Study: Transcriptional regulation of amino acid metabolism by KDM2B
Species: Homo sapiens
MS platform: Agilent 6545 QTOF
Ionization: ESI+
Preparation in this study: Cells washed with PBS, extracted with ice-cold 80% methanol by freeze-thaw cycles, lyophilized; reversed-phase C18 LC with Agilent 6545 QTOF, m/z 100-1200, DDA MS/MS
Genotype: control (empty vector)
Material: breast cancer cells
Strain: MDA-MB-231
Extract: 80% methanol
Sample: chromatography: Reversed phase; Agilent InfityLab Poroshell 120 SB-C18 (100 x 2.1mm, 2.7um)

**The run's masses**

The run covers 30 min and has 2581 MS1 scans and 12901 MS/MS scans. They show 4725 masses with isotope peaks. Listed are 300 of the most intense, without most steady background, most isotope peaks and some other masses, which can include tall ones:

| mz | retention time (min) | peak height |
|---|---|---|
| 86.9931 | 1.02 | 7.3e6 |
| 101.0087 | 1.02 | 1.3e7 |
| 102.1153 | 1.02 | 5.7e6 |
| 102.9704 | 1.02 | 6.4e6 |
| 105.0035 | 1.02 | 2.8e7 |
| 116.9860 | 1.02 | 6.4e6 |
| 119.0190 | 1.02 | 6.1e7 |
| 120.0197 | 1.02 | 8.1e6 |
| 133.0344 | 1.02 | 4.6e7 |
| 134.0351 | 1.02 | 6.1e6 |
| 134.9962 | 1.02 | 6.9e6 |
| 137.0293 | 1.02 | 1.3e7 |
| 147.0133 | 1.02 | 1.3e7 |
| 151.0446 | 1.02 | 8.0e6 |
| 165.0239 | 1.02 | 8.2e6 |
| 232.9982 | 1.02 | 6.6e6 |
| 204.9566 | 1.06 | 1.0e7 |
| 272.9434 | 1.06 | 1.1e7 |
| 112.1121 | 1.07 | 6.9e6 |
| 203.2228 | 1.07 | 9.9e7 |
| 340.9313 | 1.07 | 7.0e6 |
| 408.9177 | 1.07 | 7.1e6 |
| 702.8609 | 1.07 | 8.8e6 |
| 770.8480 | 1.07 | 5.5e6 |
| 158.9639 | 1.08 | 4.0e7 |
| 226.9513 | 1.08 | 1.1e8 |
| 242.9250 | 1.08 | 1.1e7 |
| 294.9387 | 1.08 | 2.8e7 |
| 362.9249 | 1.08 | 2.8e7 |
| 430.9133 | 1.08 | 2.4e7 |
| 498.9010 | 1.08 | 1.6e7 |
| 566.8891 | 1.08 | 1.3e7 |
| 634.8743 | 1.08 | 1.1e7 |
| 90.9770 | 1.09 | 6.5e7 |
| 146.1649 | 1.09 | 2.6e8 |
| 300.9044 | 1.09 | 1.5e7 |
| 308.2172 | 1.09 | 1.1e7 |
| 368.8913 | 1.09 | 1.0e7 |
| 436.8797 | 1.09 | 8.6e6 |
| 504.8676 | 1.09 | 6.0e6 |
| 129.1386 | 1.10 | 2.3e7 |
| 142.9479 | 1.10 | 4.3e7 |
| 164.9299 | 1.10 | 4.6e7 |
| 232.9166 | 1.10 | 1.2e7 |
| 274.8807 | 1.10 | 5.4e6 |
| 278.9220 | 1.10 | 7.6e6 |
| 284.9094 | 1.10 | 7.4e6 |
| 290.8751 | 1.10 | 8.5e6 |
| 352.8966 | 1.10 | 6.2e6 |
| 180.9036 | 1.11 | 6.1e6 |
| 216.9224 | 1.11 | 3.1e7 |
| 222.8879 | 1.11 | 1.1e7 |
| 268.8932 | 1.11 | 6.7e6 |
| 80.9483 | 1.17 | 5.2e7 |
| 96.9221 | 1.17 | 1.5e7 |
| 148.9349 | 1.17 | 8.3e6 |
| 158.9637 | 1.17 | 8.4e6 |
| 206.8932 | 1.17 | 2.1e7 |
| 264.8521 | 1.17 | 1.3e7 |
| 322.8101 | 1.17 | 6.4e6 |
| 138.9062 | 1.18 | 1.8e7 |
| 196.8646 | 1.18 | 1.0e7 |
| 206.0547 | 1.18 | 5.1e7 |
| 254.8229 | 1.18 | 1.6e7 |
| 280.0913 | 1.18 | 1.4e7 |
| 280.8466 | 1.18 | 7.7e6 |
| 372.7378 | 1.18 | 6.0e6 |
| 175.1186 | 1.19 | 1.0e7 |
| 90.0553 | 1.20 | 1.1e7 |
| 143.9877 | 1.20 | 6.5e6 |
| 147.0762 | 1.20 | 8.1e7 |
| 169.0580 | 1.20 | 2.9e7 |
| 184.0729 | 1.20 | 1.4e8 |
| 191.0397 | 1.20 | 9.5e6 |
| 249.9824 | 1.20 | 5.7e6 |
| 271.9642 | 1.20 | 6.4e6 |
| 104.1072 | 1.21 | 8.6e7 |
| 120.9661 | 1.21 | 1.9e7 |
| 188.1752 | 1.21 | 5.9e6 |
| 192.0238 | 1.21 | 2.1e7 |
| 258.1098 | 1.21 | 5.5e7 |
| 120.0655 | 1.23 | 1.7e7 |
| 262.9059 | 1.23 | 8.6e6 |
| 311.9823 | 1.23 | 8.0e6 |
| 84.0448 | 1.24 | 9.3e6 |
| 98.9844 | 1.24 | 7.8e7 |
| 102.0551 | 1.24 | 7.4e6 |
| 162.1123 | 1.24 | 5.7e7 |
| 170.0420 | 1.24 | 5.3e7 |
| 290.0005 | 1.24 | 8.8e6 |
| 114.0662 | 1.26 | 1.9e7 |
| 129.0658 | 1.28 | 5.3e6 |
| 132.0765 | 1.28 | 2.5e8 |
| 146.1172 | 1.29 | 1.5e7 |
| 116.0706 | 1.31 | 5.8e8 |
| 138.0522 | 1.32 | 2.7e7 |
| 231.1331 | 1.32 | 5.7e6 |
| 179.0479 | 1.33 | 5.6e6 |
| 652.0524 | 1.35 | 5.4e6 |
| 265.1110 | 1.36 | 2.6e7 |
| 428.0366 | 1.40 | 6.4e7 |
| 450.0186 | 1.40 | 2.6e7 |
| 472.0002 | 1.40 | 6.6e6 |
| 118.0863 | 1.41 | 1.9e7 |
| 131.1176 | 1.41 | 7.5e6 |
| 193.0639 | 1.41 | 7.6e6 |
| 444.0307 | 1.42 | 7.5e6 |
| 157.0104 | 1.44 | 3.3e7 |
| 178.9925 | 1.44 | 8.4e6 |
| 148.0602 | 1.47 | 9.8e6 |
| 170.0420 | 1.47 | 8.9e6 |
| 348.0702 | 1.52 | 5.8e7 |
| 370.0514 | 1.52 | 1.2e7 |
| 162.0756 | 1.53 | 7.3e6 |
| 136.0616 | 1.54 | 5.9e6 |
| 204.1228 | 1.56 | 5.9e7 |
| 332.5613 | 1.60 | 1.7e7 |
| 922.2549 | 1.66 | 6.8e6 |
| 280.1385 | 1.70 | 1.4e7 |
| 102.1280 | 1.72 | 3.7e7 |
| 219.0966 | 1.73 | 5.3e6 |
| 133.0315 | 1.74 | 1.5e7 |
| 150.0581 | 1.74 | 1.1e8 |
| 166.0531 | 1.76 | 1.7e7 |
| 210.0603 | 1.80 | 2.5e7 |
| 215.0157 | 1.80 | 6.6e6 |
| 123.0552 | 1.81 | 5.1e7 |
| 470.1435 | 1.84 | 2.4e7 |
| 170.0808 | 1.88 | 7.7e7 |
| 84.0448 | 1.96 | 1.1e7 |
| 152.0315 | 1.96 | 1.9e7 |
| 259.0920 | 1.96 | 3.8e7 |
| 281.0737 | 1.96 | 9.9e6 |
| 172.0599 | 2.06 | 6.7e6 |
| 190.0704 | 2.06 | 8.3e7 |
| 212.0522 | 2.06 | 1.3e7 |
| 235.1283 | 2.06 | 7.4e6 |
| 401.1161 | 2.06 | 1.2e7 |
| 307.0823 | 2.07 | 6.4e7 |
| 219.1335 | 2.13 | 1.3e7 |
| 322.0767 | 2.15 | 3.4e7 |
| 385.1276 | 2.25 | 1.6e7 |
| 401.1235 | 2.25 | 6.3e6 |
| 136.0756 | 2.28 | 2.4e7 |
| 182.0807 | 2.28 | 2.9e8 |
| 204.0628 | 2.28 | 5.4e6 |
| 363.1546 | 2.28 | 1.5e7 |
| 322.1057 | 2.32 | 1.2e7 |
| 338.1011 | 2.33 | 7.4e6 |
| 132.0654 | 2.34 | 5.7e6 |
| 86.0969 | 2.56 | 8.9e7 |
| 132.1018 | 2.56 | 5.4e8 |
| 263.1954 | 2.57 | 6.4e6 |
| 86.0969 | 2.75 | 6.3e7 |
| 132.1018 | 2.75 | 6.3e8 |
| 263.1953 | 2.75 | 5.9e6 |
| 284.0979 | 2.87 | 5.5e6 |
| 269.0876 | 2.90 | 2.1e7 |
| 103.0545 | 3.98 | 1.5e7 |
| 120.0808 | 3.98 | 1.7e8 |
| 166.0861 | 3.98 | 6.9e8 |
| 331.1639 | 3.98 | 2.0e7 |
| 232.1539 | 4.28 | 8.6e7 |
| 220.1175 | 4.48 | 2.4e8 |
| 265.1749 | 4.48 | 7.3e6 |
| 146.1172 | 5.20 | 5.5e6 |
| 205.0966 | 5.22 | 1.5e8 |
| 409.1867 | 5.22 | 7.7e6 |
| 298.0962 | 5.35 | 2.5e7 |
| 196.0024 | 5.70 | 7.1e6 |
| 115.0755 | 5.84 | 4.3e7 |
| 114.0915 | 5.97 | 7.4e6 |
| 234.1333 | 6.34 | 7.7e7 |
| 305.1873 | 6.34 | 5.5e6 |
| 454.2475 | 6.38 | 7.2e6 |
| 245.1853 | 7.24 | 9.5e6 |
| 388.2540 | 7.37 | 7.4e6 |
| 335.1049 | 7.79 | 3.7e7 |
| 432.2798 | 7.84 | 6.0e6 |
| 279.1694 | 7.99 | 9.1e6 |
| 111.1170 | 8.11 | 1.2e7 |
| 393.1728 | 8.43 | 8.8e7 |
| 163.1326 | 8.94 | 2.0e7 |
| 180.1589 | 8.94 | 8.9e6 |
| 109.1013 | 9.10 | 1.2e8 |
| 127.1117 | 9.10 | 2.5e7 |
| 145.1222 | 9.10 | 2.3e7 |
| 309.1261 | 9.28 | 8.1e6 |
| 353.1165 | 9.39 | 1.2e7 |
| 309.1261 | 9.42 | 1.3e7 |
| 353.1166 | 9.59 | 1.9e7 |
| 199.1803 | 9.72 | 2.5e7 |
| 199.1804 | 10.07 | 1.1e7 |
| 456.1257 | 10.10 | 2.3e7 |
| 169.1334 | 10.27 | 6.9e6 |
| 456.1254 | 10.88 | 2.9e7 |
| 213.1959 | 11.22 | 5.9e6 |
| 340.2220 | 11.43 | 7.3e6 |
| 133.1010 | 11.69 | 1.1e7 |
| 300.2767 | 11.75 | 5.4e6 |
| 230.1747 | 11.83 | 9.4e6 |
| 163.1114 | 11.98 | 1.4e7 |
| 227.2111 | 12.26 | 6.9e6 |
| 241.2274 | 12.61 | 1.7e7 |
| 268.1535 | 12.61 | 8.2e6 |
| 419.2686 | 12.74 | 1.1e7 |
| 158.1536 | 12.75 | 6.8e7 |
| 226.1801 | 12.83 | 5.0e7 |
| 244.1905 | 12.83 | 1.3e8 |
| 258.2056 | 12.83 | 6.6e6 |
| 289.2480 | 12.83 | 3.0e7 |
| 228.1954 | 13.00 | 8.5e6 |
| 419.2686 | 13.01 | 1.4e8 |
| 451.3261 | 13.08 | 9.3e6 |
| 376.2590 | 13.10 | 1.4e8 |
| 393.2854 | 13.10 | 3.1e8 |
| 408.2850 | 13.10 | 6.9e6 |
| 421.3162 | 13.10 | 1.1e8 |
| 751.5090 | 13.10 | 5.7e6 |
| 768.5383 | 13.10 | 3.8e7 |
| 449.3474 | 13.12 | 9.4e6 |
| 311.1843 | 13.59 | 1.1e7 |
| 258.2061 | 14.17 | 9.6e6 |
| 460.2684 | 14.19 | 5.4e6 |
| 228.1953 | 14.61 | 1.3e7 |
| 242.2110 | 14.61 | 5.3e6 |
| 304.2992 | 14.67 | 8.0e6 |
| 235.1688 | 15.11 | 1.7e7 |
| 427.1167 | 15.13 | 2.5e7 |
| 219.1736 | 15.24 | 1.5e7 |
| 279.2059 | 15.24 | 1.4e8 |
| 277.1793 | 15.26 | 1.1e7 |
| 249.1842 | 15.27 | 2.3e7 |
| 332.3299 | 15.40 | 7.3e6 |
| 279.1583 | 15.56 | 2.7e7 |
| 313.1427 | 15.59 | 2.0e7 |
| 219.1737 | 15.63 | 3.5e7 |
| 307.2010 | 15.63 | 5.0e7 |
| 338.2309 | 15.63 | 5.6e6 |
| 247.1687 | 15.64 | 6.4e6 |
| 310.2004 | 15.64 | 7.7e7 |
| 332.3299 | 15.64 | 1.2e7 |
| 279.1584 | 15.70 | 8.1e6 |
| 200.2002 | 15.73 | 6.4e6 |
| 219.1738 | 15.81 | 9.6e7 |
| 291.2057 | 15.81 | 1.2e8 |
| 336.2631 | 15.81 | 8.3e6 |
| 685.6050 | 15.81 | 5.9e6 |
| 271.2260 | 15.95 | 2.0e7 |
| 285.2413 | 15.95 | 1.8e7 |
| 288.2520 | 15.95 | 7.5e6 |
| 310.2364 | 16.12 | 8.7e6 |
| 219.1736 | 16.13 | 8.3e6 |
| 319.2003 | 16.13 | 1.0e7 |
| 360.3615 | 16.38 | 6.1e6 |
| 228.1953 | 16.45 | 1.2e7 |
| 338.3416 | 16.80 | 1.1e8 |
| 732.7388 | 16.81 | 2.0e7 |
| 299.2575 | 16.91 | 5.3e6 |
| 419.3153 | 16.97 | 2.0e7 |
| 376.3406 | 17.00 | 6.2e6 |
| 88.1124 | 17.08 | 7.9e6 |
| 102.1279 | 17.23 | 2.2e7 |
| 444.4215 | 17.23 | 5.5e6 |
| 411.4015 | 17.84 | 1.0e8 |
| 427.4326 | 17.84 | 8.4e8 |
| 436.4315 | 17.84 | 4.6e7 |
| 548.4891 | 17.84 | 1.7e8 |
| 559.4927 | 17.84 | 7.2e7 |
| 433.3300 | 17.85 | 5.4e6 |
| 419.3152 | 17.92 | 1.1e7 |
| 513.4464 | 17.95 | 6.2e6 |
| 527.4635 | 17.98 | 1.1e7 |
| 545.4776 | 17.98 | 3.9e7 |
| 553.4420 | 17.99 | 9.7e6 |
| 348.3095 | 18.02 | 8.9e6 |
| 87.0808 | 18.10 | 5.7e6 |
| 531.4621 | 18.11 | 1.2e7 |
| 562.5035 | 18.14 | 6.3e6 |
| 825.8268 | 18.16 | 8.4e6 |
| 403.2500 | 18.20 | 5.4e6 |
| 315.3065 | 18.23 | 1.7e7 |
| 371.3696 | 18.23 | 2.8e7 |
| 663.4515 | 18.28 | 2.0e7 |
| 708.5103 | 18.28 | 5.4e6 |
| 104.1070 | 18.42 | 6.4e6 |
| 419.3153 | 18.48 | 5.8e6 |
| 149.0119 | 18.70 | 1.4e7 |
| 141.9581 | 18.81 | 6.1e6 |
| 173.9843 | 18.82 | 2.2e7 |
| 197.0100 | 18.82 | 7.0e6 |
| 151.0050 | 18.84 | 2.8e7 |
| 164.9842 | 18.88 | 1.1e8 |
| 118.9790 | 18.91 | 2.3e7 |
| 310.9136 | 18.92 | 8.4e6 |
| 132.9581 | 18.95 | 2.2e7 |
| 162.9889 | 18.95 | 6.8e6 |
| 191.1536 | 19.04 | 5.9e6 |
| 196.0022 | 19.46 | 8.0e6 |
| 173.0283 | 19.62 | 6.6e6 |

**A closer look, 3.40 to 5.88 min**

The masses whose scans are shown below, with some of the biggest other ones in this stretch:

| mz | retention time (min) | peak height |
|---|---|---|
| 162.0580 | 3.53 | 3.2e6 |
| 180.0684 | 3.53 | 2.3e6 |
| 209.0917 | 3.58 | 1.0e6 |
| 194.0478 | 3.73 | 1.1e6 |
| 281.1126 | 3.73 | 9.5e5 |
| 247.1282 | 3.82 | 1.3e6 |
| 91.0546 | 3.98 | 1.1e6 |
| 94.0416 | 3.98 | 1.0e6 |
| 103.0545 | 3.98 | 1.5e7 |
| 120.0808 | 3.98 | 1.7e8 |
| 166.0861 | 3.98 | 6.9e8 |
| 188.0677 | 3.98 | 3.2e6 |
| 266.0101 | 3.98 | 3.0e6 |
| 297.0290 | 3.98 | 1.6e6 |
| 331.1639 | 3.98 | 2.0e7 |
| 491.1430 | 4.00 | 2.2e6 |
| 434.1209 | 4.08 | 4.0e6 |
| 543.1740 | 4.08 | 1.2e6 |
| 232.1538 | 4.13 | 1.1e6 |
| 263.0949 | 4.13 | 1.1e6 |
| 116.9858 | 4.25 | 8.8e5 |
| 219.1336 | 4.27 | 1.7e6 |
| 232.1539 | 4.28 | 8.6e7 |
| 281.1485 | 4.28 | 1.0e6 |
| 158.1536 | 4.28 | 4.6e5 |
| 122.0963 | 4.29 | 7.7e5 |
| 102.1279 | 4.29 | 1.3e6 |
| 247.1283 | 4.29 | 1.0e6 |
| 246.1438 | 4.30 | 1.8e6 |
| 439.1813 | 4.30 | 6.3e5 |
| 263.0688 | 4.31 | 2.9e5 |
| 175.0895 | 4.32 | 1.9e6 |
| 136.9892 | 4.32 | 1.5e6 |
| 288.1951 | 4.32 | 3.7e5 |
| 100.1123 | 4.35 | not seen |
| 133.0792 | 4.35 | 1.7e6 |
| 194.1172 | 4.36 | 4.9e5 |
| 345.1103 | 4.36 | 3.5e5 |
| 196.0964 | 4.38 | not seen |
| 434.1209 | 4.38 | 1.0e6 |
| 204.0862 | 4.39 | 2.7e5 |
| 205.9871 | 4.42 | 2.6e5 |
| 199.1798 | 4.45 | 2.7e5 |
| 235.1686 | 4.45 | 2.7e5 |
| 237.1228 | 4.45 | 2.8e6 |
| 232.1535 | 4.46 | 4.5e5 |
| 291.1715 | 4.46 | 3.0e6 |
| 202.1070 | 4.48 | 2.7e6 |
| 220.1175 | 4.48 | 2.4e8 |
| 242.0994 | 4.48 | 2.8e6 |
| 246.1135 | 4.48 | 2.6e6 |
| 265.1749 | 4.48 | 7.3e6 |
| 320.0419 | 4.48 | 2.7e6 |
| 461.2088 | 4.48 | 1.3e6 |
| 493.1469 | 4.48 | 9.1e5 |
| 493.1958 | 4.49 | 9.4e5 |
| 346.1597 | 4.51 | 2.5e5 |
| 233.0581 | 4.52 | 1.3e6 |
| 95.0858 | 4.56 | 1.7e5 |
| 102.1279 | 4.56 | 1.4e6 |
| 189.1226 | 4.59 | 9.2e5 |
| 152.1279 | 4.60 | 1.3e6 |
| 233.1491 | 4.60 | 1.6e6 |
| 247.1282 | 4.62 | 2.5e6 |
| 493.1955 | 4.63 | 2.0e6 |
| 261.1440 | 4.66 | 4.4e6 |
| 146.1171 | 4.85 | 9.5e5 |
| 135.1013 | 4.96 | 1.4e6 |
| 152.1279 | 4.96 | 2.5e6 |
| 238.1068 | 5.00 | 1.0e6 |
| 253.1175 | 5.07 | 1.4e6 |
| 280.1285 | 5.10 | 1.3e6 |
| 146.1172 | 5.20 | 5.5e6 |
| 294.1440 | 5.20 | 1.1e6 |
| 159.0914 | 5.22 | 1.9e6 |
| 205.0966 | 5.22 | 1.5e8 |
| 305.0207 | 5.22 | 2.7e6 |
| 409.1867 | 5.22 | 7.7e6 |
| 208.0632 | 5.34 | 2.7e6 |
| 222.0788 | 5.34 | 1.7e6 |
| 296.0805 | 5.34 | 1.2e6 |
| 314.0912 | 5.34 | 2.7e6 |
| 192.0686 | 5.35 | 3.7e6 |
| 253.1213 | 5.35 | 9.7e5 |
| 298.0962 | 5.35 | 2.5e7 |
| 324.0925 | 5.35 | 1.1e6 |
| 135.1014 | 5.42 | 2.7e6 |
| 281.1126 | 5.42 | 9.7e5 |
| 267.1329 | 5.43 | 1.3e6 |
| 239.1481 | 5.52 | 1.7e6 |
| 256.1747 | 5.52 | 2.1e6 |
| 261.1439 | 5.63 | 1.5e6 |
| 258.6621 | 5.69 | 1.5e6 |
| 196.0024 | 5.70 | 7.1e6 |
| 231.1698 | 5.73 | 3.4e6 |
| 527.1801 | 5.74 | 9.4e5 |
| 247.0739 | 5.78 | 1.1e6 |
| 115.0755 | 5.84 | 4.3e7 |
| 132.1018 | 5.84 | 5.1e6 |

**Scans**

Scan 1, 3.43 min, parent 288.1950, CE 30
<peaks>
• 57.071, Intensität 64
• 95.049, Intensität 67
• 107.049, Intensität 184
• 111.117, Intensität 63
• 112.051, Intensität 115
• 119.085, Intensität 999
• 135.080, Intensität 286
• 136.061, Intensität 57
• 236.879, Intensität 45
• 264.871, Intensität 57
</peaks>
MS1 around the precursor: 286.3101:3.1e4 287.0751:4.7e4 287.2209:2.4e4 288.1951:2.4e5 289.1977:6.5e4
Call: Ion C18H26NO2+, likely [M+NH4]+ of C18H22O2; structure open. (p = 0.94). Class: Benzene and substituted derivatives.
Possible structures for C18H22O2 [M+NH4]+ (probability): 10% Dicumyl peroxide, CC(C)(OOC(C)(C)c1ccccc1)c1ccccc1; 90% not listed
Peak assignments: 57.071: C4H9+; 95.049: C6H7O+; 107.049: C7H7O+; 111.117: C8H15+; 119.085: C9H11+; 135.080: C9H11O+

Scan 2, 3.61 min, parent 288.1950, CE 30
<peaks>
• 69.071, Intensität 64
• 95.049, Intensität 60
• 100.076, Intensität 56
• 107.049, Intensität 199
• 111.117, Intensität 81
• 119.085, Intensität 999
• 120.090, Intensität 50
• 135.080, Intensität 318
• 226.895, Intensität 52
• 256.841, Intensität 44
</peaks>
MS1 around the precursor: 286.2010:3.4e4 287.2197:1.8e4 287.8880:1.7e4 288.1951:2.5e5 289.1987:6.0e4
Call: Ion C18H26NO2+, likely [M+NH4]+ of C18H22O2; structure open. (p = 0.97).
Possible structures for C18H22O2 [M+NH4]+ (probability): 10% Dicumyl peroxide, CC(C)(OOC(C)(C)c1ccccc1)c1ccccc1; 90% not listed
Peak assignments: 69.071: C5H9+; 95.049: C6H7O+; 107.049: C7H7O+; 111.117: C8H15+; 119.085: C9H11+; 135.080: C9H11O+

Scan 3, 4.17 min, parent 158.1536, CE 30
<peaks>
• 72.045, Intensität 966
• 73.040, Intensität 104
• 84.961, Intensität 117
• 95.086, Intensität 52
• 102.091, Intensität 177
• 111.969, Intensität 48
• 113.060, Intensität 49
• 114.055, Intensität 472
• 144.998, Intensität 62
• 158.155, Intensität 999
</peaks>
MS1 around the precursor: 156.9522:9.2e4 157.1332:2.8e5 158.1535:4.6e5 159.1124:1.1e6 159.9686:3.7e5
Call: Ion C9H20NO+, likely [M+H]+ of C9H19NO; structure open. (p = 0.91).
Peak assignments: 72.045: C3H6NO+; 95.086: C7H11+; 102.091: C5H12NO+; 158.155: C9H20NO+ (precursor)

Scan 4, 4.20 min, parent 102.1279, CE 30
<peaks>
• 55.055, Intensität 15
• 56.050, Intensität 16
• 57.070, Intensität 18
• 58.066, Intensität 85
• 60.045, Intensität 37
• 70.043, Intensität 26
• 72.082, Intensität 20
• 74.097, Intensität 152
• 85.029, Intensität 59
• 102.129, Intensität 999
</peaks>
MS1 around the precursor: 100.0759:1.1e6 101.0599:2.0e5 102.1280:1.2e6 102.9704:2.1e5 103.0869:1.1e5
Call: Ion C6H16N+, likely [M+H]+ of C6H15N; structure open. (p = 0.96). Class: Organonitrogen compounds.
Possible structures for C6H15N [M+H]+ (probability): 51% Triethylamine, CCN(CC)CC; 5% hexylamine, CCCCCCN; 44% not listed
Peak assignments: 55.055: C4H7+; 57.070: C4H9+; 58.066: C3H8N+; 72.082: C4H10N+; 74.097: C4H12N+; 102.129: C6H16N+ (precursor)

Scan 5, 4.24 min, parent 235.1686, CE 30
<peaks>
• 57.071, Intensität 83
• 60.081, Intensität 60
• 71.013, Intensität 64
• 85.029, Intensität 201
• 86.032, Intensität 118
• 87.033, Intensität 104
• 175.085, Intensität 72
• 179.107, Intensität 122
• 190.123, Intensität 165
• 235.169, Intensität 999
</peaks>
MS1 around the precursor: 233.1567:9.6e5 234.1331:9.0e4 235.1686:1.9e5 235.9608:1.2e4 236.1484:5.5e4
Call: Best ion formula, uncertain: C15H23O2+.

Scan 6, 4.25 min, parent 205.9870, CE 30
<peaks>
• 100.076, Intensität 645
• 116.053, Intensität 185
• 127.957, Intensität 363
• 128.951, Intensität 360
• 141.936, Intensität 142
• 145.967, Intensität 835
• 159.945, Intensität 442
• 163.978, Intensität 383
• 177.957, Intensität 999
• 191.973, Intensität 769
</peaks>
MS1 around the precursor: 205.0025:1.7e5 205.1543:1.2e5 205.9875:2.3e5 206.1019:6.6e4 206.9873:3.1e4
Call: Reads as inorganic or metal-containing ion. (p = 0.80)

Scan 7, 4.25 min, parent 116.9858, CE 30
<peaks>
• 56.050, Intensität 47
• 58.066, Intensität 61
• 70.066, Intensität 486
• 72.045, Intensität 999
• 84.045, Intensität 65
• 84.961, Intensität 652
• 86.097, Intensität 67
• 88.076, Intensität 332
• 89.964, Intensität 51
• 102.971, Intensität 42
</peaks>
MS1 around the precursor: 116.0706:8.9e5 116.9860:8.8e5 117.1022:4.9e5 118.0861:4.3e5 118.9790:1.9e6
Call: Losses from the precursor: CH4O to 84.961.

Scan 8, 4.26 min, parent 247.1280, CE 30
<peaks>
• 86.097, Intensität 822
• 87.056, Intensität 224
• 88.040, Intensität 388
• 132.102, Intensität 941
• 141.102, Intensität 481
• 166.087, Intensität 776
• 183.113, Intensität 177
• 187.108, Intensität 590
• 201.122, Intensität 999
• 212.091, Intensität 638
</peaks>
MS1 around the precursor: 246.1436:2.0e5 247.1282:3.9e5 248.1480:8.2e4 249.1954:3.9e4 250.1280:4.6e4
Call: Tentatively aspartylleucine, CC(C)CC(NC(=O)C(N)CC(=O)O)C(=O)O or a related isomer (C10H18N2O5, [M+H]+). (p = 0.64). Class: Carboxylic acids and derivatives.
Peak assignments: 86.097: C5H12N+; 87.056: C3H7N2O+; 88.040: C3H6NO2+; 132.102: C6H14NO2+; 141.102: C7H13N2O+; 166.087: C9H12NO2+; 183.113: C9H15N2O2+; 187.108: C8H15N2O3+

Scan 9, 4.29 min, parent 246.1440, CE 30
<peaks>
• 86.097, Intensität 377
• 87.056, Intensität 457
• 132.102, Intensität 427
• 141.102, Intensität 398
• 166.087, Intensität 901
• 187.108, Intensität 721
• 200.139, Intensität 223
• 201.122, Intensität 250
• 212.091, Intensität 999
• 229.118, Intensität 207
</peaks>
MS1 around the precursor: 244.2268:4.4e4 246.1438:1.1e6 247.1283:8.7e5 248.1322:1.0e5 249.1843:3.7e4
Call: Ion C10H20N3O4+, likely [M+H]+ of C10H19N3O4; structure open. (p = 0.97). Class: Carboxylic acids and derivatives.
Possible structures for C10H19N3O4 [M+H]+ (probability): 18% Asparaginyl-Isoleucine, CCC(C)C(NC(=O)C(N)CC(N)=O)C(=O)O; 4% Asn-Leu, CC(C)CC(NC(=O)C(N)CC(N)=O)C(=O)O; 78% not listed
Peak assignments: 86.097: C5H12N+; 87.056: C3H7N2O+; 132.102: C6H14NO2+; 141.102: C7H13N2O+; 166.087: C9H12NO2+; 187.108: C8H15N2O3+

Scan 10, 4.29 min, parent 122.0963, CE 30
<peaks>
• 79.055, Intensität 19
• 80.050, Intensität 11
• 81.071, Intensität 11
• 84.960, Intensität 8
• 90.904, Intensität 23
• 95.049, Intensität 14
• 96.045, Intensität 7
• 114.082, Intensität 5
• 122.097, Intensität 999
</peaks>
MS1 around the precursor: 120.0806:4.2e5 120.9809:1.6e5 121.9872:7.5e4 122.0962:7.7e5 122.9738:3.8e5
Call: The ion is C8H12N+.

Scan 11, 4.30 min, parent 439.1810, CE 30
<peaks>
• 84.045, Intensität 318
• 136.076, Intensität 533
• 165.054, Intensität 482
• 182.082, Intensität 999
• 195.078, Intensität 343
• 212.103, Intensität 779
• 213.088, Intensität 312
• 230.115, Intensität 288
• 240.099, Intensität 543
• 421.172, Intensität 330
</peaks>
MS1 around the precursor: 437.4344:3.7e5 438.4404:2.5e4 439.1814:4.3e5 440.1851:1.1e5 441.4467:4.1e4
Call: Tentatively Gln-Glu-Tyr, NC(=O)CCC(N)C(=O)NC(CCC(=O)O)C(=O)NC(Cc1ccc(O)cc1)C(=O)O or a related isomer (C19H26N4O8, [M+H]+). (p = 0.52).
Possible structures for C19H26N4O8 [M+H]+ (probability): 41% Gln-Glu-Tyr, NC(=O)CCC(N)C(=O)NC(CCC(=O)O)C(=O)NC(Cc1ccc(O)cc1)C(=O)O; 15% Glu-Gln-Tyr, NC(=O)CCC(NC(=O)C(N)CCC(=O)O)C(=O)NC(Cc1ccc(O)cc1)C(=O)O; 44% not listed
Peak assignments: 84.045: C4H6NO+; 136.076: C8H10NO+; 182.082: C9H12NO3+; 195.078: C9H11N2O3+; 212.103: C9H14N3O3+; 213.088: C9H13N2O4+; 230.115: C9H16N3O4+; 240.099: C10H14N3O4+

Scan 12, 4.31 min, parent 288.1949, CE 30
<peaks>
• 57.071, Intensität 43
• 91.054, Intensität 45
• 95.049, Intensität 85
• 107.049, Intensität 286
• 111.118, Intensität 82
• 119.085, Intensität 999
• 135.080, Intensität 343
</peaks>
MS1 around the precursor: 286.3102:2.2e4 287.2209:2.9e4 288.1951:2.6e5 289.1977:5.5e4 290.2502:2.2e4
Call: Ion C18H26NO2+, likely [M+NH4]+ of C18H22O2; structure open. (p = 0.97). Class: Benzene and substituted derivatives.
Possible structures for C18H22O2 [M+NH4]+ (probability): 10% Dicumyl peroxide, CC(C)(OOC(C)(C)c1ccccc1)c1ccccc1; 90% not listed
Peak assignments: 57.071: C4H9+; 91.054: C7H7+; 95.049: C6H7O+; 107.049: C7H7O+; 111.118: C8H15+; 119.085: C9H11+; 135.080: C9H11O+

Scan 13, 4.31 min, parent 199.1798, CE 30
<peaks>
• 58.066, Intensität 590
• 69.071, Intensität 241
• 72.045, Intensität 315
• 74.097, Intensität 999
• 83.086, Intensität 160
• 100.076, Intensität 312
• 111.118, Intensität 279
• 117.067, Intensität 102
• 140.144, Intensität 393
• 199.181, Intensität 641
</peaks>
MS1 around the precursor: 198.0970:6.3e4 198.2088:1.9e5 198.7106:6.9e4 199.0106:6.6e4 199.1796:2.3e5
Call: Best ion formula, uncertain: C11H23N2O+. (p = 0.82).
Peak assignments: 58.066: C3H8N+; 69.071: C5H9+; 72.045: C3H6NO+; 74.097: C4H12N+; 83.086: C6H11+; 100.076: C5H10NO+; 111.118: C8H15+; 140.144: C9H18N+; 199.181: C11H23N2O+ (precursor)

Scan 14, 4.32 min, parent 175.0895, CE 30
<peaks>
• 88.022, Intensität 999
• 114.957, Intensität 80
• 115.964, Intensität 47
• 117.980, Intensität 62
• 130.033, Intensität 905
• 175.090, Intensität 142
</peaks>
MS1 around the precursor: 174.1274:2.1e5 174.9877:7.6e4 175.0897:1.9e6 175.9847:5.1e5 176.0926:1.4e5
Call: Ion C7H15N2OS+, likely [M+H]+ of C7H14N2OS; structure open. (p = 0.89).
Possible structures for C7H14N2OS [M+H]+ (probability): 37% N,N-dimethylmorpholine-4-carbothioamide, CN(C)C(=S)N1CCOCC1; 63% not listed
Peak assignments: 88.022: C3H6NS+; 130.033: C5H8NOS+; 175.090: C7H15N2OS+ (precursor)

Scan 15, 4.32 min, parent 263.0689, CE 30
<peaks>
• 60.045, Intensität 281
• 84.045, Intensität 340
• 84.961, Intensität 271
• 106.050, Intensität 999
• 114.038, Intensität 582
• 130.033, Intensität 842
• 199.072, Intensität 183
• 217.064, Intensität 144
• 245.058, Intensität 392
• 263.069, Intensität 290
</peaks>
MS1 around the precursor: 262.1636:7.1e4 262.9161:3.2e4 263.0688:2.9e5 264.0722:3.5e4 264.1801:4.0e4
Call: Ion C9H15N2O5S+, likely [M+H]+ of C9H14N2O5S; structure open. (p = 0.75). Class: Carboxylic acids and derivatives.
Peak assignments: 60.045: C2H6NO+; 84.045: C4H6NO+; 106.050: C3H8NO3+; 114.038: C5H8NS+; 130.033: C5H8NOS+; 199.072: C8H11N2O4+; 263.069: C9H15N2O5S+ (precursor)

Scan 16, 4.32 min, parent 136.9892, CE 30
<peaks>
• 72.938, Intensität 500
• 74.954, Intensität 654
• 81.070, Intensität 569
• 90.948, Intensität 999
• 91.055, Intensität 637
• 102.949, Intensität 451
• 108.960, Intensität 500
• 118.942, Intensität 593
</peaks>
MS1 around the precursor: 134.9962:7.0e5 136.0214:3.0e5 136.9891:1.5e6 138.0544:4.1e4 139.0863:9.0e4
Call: Reads as inorganic or metal-containing ion. (p = 0.80)

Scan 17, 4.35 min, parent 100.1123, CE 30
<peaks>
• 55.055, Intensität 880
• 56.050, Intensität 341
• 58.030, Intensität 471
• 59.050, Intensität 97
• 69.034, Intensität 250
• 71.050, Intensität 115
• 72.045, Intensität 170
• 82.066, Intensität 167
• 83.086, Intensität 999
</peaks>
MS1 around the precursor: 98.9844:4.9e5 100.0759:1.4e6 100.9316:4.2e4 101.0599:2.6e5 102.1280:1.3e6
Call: The ion is C6H14N+. (p = 0.97).
Peak assignments: 55.055: C4H7+; 56.050: C3H6N+; 83.086: C6H11+

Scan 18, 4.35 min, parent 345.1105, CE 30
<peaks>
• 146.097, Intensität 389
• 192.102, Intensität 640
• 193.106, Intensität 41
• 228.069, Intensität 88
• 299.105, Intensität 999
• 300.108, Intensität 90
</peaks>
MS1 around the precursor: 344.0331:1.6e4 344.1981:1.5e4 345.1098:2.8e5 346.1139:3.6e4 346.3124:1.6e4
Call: Ion C14H21N2O6S+, likely [M+H]+ of C14H20N2O6S; structure open. (p = 0.99). Class: Carboxylic acids and derivatives.
Possible structures for C14H20N2O6S [M+H]+ (probability): 10% CC(NC(Cc1ccccc1)C(=O)NCCS(=O)(=O)O)C(=O)O (in silico); 9% CC(NC(Cc1ccccc1)C(=O)O)C(=O)NCCS(=O)(=O)O (in silico); 81% not listed
Peak assignments: 146.097: C10H12N+; 192.102: C11H14NO2+

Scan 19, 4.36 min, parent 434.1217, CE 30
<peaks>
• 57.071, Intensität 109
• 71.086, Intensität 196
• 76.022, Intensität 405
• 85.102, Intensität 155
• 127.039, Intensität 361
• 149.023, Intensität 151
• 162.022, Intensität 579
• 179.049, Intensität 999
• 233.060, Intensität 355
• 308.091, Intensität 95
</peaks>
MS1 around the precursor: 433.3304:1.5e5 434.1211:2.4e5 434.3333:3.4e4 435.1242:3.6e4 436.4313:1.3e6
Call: Ion C16H24N3O9S+, likely [M+H]+ of C16H23N3O9S; structure open. (p = 0.97). Class: Carboxylic acids and derivatives.
Peak assignments: 57.071: C4H9+; 71.086: C5H11+; 76.022: C2H6NS+; 85.102: C6H13+; 127.039: C6H7O3+; 149.023: C8H5O3+

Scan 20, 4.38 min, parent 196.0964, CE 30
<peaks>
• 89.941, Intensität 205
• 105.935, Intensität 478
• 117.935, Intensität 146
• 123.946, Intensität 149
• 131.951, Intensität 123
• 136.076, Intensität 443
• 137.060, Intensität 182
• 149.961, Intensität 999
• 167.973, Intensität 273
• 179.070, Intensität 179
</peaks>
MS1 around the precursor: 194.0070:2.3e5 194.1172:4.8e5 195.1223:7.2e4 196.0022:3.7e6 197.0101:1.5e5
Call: Best ion formula, uncertain: C10H14NO3+. Much of the strong signal is not assigned to this ion.

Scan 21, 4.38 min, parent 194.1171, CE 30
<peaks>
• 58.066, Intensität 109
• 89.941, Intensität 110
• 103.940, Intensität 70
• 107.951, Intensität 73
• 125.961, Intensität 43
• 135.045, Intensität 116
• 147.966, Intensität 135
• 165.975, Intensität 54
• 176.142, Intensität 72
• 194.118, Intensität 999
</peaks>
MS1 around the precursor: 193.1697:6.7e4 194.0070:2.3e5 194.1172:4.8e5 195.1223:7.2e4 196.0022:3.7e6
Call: Best ion formula, uncertain: C11H16NO2+.

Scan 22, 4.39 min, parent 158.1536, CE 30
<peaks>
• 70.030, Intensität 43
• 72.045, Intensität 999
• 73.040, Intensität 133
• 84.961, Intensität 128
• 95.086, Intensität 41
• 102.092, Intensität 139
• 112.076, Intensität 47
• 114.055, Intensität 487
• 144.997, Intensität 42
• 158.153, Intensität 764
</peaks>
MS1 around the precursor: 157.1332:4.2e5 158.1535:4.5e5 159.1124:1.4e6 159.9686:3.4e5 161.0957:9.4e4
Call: Ion C9H20NO+, likely [M+H]+ of C9H19NO; structure open. (p = 0.86).
Peak assignments: 72.045: C3H6NO+; 95.086: C7H11+; 102.092: C5H12NO+; 158.153: C9H20NO+ (precursor)

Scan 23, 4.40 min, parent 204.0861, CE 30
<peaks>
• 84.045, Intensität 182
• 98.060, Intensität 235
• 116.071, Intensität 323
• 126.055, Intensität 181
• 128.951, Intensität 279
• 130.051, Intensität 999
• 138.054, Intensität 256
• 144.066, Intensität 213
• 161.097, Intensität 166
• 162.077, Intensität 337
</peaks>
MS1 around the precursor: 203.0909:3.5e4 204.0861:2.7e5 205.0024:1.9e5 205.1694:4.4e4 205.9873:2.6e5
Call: Ion C8H14NO5+, likely [M+H]+ of C8H13NO5; structure open. (p = 0.93). Class: Carboxylic acids and derivatives.
Peak assignments: 84.045: C4H6NO+; 98.060: C5H8NO+; 116.071: C5H10NO2+; 126.055: C6H8NO2+; 130.051: C5H8NO3+; 144.066: C6H10NO3+; 162.077: C6H12NO4+

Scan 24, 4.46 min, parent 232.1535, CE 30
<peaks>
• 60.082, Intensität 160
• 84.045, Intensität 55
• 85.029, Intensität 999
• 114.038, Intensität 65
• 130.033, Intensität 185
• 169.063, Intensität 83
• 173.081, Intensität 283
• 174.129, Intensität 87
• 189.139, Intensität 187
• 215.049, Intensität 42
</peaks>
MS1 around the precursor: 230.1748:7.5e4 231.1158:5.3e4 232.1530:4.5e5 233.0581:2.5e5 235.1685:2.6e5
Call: acylcarnitine; CAR 4:0; C11H21NO4; [M+H]+.
Peak assignments: 60.082: C3H10N+; 84.045: C4H6NO+; 85.029: C4H5O2+; 173.081: C8H13O4+

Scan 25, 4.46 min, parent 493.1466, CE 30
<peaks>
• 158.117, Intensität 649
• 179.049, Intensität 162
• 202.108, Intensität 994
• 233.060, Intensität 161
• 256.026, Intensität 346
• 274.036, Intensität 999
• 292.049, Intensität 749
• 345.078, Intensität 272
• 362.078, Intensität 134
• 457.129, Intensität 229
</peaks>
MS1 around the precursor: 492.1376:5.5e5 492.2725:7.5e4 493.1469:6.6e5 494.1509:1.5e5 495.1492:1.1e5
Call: Losses from the precursor: 2 H2O to 457.129.

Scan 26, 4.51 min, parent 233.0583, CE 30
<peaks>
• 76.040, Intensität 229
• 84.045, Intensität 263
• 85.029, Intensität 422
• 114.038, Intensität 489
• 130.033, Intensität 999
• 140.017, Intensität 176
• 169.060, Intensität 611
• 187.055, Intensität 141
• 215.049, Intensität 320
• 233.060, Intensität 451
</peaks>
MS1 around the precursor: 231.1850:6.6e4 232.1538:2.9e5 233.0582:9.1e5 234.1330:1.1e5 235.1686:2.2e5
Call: The ion is C8H13N2O4S+. (p = 0.99).
Peak assignments: 76.040: C2H6NO2+; 84.045: C4H6NO+; 85.029: C4H5O2+; 114.038: C5H8NS+; 130.033: C5H8NOS+; 140.017: C6H6NOS+; 187.055: C7H11N2O2S+; 215.049: C8H11N2O3S+; 233.060: C8H13N2O4S+ (precursor)

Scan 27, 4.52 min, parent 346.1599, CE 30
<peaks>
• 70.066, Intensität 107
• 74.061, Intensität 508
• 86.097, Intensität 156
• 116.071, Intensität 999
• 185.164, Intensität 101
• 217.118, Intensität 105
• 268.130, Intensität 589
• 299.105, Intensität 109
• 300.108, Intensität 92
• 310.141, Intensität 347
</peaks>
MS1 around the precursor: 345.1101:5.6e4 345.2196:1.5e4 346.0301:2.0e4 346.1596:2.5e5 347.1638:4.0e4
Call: Ion C14H24N3O7+, likely [M+H]+ of C14H23N3O7; structure open. (p = 0.97).
Peak assignments: 70.066: C4H8N+; 74.061: C3H8NO+; 86.097: C5H12N+; 116.071: C5H10NO2+; 217.118: C9H17N2O4+; 268.130: C12H18N3O4+; 300.108: C13H18NO7+; 310.141: C14H20N3O5+

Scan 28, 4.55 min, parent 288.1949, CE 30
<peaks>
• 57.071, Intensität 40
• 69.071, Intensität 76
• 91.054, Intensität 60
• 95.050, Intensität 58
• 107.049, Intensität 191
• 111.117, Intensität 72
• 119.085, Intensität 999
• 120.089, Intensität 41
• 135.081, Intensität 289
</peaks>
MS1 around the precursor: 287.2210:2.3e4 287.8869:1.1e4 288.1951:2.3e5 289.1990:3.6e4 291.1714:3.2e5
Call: The ion is C18H26NO2+. (p = 1.00). Class: Benzene and substituted derivatives.
Peak assignments: 57.071: C4H9+; 69.071: C5H9+; 91.054: C7H7+; 95.050: C6H7O+; 107.049: C7H7O+; 111.117: C8H15+; 119.085: C9H11+; 135.081: C9H11O+

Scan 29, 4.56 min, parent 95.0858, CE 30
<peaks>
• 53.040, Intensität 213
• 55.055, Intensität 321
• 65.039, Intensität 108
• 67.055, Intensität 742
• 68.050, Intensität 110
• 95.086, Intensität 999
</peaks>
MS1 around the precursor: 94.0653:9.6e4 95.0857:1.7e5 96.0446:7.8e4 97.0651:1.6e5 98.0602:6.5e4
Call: The ion is C7H11+. (p = 1.00).
Peak assignments: 55.055: C4H7+; 65.039: C5H5+; 67.055: C5H7+; 95.086: C7H11+ (precursor)

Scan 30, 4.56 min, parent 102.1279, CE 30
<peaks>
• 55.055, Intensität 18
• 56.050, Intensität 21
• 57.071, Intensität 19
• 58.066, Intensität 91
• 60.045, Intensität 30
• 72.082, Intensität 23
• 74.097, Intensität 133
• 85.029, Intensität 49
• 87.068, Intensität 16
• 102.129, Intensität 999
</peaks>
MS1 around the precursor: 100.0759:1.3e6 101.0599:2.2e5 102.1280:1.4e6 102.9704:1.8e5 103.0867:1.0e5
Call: Ion C6H16N+, likely [M+H]+ of C6H15N; structure open. (p = 0.97). Class: Organonitrogen compounds.
Possible structures for C6H15N [M+H]+ (probability): 52% Triethylamine, CCN(CC)CC; 5% hexylamine, CCCCCCN; 43% not listed
Peak assignments: 55.055: C4H7+; 57.071: C4H9+; 58.066: C3H8N+; 72.082: C4H10N+; 74.097: C4H12N+; 102.129: C6H16N+ (precursor)

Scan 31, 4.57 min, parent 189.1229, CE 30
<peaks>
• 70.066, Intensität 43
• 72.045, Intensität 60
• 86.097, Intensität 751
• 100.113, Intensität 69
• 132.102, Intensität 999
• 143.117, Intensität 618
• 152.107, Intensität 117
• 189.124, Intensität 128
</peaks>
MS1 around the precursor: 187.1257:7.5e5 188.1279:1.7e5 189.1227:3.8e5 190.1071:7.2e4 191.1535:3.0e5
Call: Ion C8H17N2O3+, likely [M+H]+ of C8H16N2O3; structure open. (p = 0.93). Class: Carboxylic acids and derivatives.
Possible structures for C8H16N2O3 [M+H]+ (probability): 15% Gly-Ile, CCC(C)C(NC(=O)CN)C(=O)O; 12% Gly-Leu, CC(C)CC(NC(=O)CN)C(=O)O; 73% not listed
Peak assignments: 70.066: C4H8N+; 72.045: C3H6NO+; 86.097: C5H12N+; 100.113: C6H14N+; 132.102: C6H14NO2+; 189.124: C8H17N2O3+ (precursor)

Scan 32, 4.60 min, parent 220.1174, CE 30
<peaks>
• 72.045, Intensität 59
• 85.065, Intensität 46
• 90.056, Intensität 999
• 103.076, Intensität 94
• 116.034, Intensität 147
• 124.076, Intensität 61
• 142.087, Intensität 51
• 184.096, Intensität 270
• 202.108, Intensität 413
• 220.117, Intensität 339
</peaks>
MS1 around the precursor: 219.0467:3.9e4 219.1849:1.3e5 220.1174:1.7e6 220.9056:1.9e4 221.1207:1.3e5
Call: [M+H]+ of pantothenic acid (C9H17NO5); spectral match. CC(C)(CO)C(O)C(=O)NCCC(=O)O. Compound class: Organic oxygen compounds > Organooxygen compounds.
Peak assignments: 72.045: C3H6NO+; 85.065: C5H9O+; 90.056: C3H8NO2+; 103.076: C5H11O2+ (piece *C(O)C(C)(C)CO); 116.034: C4H6NO3+ (piece *C(=O)NCCC(=O)O); 124.076: C7H10NO+; 142.087: C7H12NO2+; 202.108: C9H16NO4+; 220.117: C9H18NO5+ (precursor)

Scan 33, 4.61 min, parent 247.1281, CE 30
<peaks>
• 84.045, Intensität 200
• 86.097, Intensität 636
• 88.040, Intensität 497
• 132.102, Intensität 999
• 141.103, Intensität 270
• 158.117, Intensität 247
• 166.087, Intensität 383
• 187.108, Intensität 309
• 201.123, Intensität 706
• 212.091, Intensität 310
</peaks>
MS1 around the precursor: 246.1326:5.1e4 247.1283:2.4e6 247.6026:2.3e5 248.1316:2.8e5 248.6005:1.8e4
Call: Ion C10H19N2O5+, likely [M+H]+ of C10H18N2O5; structure open. (p = 0.97). Class: Carboxylic acids and derivatives.
Possible structures for C10H18N2O5 [M+H]+ (probability): 9% Asp-Ile, CCC(C)C(NC(=O)C(N)CC(=O)O)C(=O)O; 4% aspartylleucine, CC(C)CC(NC(=O)C(N)CC(=O)O)C(=O)O; 87% not listed
Peak assignments: 84.045: C4H6NO+; 86.097: C5H12N+; 88.040: C3H6NO2+; 132.102: C6H14NO2+; 141.103: C7H13N2O+; 158.117: C8H16NO2+; 166.087: C9H12NO2+; 187.108: C8H15N2O3+

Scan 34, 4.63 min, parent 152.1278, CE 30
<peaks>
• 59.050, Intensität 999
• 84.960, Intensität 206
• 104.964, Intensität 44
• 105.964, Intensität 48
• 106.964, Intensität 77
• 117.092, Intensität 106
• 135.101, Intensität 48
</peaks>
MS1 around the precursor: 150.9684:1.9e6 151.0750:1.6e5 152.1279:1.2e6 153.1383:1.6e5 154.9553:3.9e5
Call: The ion is C6H18NO3+. Another ion of the same compound would help confirm this. (p = 0.95).
Peak assignments: 59.050: C3H7O+; 117.092: C6H13O2+

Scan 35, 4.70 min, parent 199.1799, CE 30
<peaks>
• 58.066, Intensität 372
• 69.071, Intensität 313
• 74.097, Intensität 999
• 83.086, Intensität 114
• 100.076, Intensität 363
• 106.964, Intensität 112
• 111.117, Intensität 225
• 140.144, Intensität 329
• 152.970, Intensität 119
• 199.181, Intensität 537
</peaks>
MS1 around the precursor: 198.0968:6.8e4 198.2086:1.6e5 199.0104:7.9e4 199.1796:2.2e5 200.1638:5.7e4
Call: Best ion formula, uncertain: C11H23N2O+. (p = 0.82).
Peak assignments: 58.066: C3H8N+; 69.071: C5H9+; 74.097: C4H12N+; 83.086: C6H11+; 100.076: C5H10NO+; 111.117: C8H15+; 140.144: C9H18N+; 199.181: C11H23N2O+ (precursor)

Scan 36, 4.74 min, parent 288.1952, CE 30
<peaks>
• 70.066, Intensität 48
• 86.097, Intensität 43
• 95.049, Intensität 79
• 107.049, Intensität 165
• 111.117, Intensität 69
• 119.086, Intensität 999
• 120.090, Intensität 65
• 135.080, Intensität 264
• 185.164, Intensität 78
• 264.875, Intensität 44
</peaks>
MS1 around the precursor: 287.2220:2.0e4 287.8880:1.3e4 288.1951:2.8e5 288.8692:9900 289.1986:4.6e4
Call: Ion C18H26NO2+, likely [M+NH4]+ of C18H22O2; structure open. (p = 0.96). Class: Benzene and substituted derivatives.
Possible structures for C18H22O2 [M+NH4]+ (probability): 10% Dicumyl peroxide, CC(C)(OOC(C)(C)c1ccccc1)c1ccccc1; 90% not listed
Peak assignments: 95.049: C6H7O+; 107.049: C7H7O+; 111.117: C8H15+; 119.086: C9H11+; 135.080: C9H11O+

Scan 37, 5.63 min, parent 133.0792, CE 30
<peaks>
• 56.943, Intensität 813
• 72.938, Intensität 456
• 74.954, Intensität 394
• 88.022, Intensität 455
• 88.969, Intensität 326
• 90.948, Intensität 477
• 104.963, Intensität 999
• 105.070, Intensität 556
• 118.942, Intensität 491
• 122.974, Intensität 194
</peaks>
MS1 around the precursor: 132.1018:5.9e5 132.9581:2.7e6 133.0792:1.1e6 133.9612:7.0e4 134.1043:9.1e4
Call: Best ion formula, uncertain: C5H13N2S+. Much of the strong signal is not assigned to this ion. The spectrum may be mixed.

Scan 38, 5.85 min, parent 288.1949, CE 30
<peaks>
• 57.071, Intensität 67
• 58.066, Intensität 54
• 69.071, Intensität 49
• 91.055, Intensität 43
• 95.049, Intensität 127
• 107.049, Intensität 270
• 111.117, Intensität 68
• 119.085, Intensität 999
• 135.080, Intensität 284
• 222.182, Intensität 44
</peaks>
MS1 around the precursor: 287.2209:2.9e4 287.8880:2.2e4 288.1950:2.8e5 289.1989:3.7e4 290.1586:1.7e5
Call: Ion C18H26NO2+, likely [M+NH4]+ of C18H22O2; structure open. (p = 0.97). Class: Benzene and substituted derivatives.
Possible structures for C18H22O2 [M+NH4]+ (probability): 10% Dicumyl peroxide, CC(C)(OOC(C)(C)c1ccccc1)c1ccccc1; 90% not listed
Peak assignments: 57.071: C4H9+; 69.071: C5H9+; 91.055: C7H7+; 95.049: C6H7O+; 107.049: C7H7O+; 111.117: C8H15+; 119.085: C9H11+; 135.080: C9H11O+

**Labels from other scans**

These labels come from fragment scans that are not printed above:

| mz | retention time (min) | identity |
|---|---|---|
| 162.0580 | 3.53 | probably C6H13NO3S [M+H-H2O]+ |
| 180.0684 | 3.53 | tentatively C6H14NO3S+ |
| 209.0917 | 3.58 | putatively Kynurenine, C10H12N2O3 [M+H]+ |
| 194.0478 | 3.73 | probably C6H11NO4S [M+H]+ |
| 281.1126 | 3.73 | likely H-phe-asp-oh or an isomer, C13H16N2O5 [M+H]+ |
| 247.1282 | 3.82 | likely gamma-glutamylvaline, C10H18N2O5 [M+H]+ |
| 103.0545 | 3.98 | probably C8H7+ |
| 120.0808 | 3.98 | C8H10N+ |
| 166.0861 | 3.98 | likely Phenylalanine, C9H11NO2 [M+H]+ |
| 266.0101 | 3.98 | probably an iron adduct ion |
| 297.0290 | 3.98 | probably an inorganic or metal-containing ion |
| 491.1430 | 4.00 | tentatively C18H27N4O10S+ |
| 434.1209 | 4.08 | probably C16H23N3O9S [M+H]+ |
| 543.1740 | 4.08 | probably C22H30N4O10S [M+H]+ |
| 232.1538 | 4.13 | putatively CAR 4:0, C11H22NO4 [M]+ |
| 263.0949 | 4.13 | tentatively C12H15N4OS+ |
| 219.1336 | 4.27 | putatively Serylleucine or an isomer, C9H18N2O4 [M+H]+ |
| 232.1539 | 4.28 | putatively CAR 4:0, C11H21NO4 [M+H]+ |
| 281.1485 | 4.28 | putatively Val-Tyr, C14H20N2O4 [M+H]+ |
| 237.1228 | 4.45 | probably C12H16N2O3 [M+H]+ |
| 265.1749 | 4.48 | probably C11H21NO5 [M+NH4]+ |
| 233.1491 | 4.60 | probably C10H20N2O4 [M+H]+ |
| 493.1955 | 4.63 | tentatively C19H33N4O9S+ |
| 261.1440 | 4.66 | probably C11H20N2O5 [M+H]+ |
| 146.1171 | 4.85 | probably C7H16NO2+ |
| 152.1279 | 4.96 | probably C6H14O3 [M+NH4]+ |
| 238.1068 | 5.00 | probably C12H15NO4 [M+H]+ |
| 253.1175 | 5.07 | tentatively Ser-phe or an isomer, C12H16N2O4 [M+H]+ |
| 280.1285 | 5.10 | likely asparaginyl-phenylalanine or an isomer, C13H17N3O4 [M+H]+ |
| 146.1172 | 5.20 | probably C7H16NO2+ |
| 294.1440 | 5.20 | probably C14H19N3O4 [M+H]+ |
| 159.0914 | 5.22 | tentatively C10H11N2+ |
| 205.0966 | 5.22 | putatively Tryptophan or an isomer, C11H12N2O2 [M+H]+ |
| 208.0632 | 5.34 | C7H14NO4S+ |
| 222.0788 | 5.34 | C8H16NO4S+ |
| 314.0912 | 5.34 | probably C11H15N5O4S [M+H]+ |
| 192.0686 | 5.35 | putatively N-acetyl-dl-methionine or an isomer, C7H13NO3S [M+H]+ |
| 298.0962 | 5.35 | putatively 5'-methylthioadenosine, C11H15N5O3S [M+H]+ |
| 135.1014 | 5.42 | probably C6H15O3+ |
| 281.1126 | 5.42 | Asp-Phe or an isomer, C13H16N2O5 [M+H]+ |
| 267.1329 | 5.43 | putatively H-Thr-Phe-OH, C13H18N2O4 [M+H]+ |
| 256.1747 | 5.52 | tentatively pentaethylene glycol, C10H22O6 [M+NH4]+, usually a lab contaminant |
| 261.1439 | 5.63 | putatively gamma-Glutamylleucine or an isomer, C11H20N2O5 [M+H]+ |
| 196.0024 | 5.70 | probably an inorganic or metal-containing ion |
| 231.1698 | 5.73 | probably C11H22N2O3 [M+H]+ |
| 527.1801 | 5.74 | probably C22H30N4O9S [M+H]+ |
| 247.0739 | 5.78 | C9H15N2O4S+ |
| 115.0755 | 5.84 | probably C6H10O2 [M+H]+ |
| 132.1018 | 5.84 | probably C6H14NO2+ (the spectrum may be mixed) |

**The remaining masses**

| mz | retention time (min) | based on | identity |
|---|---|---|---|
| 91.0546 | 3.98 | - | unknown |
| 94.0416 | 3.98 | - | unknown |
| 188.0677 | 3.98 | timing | probably [M+Na]+ of the molecule that gives 166.0861 (likely Phenylalanine) |
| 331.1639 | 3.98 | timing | probably [2M+H]+ of the molecule that gives 166.0861 (likely Phenylalanine) |
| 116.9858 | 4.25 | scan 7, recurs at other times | unknown (perhaps background, or a peak's tail) |
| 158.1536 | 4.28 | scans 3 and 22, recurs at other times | probably C9H19NO [M+H]+ (perhaps background, or a peak's tail) |
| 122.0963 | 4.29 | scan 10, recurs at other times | probably C8H12N+ (perhaps background, or a peak's tail) |
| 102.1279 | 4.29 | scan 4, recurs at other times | probably C6H15N [M+H]+ (perhaps background, or a peak's tail) |
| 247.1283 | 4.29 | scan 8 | tentatively aspartylleucine or an isomer, C10H18N2O5 [M+H]+ |
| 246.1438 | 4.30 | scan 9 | probably C10H19N3O4 [M+H]+ |
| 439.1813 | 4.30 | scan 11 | tentatively Gln-Glu-Tyr or an isomer, C19H26N4O8 [M+H]+ |
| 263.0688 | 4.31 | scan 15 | probably C9H14N2O5S [M+H]+ |
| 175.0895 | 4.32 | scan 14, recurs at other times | probably C7H14N2OS [M+H]+ (perhaps background, or a peak's tail) |
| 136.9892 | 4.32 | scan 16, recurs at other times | probably an inorganic or metal-containing ion (perhaps background, or a peak's tail) |
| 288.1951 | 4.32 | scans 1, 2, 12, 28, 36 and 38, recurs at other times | probably C18H22O2 [M+NH4]+ (perhaps background, or a peak's tail) |
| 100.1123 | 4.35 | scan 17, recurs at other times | C6H14N+ (not in the survey scan, so doubtful) (perhaps background, or a peak's tail) |
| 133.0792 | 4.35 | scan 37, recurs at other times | tentatively C5H13N2S+ (the spectrum may be mixed) (perhaps background, or a peak's tail) |
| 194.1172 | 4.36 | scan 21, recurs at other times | tentatively C11H16NO2+ (perhaps background, or a peak's tail) |
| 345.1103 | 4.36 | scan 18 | probably C14H20N2O6S [M+H]+ |
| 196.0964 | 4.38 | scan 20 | tentatively C10H14NO3+ (the spectrum may be mixed) (not in the survey scan, so doubtful) |
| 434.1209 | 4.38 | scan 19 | probably C16H23N3O9S [M+H]+ |
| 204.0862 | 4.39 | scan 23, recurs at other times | probably C8H13NO5 [M+H]+ (perhaps background, or a peak's tail) |
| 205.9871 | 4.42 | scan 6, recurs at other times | probably an inorganic or metal-containing ion (perhaps background, or a peak's tail) |
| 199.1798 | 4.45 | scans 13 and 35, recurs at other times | tentatively C11H23N2O+ (perhaps background, or a peak's tail) |
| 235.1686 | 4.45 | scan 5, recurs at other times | tentatively C15H23O2+ (perhaps background, or a peak's tail) |
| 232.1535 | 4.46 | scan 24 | CAR 4:0, C11H21NO4 [M+H]+ |
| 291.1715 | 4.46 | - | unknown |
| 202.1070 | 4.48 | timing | probably [M+H-H2O]+ of the molecule that gives 220.1175 (putatively pantothenic acid) |
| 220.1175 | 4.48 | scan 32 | putatively pantothenic acid, C9H17NO5 [M+H]+ |
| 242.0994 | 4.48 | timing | probably [M+Na]+ of the molecule that gives 220.1175 (putatively pantothenic acid) |
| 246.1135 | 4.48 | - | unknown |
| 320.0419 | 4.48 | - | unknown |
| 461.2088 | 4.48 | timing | probably [2M+Na]+ of the molecule that gives 220.1175 (putatively pantothenic acid) |
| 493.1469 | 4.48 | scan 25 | unknown |
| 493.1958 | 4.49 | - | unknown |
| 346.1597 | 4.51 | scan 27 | probably C14H23N3O7 [M+H]+ |
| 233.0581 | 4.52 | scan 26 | C8H13N2O4S+ |
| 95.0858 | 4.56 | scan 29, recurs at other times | C7H11+ (perhaps background, or a peak's tail) |
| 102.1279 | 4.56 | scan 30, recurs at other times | probably C6H15N [M+H]+ (perhaps background, or a peak's tail) |
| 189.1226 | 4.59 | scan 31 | probably C8H16N2O3 [M+H]+ |
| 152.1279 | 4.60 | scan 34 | probably C6H18NO3+ |
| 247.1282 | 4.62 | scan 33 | probably C10H18N2O5 [M+H]+ |
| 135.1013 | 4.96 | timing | probably [M+H]+ of the molecule that gives 152.1279 (C6H14O3) |
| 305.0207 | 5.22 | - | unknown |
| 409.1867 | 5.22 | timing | probably [2M+H]+ of the molecule that gives 205.0966 (putatively Tryptophan or an isomer) |
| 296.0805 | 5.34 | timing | probably [M+H-H2O]+ of the molecule that gives 314.0912 (C11H15N5O4S) |
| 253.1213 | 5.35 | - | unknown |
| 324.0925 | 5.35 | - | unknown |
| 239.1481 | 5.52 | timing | probably [M+H]+ of the molecule that gives 256.1747 (tentatively pentaethylene glycol), usually a lab contaminant |
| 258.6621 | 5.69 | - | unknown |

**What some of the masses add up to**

- At 3.98 min, 3 masses probably come from one molecule, likely Phenylalanine (C9H11NO2): 166.0861 [M+H]+, 188.0677 [M+Na]+ and 331.1639 [2M+H]+.
- At 4.48 min, 4 masses probably come from one molecule, putatively pantothenic acid (C9H17NO5): 220.1175 [M+H]+, 242.0994 [M+Na]+, 202.1070 [M+H-H2O]+ and 461.2088 [2M+Na]+.
- At 4.96 min, 2 masses probably come from one molecule, C6H14O3: 152.1279 [M+NH4]+ and 135.1013 [M+H]+.
- At 5.22 min, 2 masses probably come from one molecule, putatively Tryptophan or an isomer (C11H12N2O2): 205.0966 [M+H]+ and 409.1867 [2M+H]+.
- At 5.34 min, 2 masses probably come from one molecule, C11H15N5O4S: 314.0912 [M+H]+ and 296.0805 [M+H-H2O]+.
- At 5.52 min, 2 masses probably come from one molecule, tentatively pentaethylene glycol (C10H22O6), usually a lab contaminant: 256.1747 [M+NH4]+ and 239.1481 [M+H]+.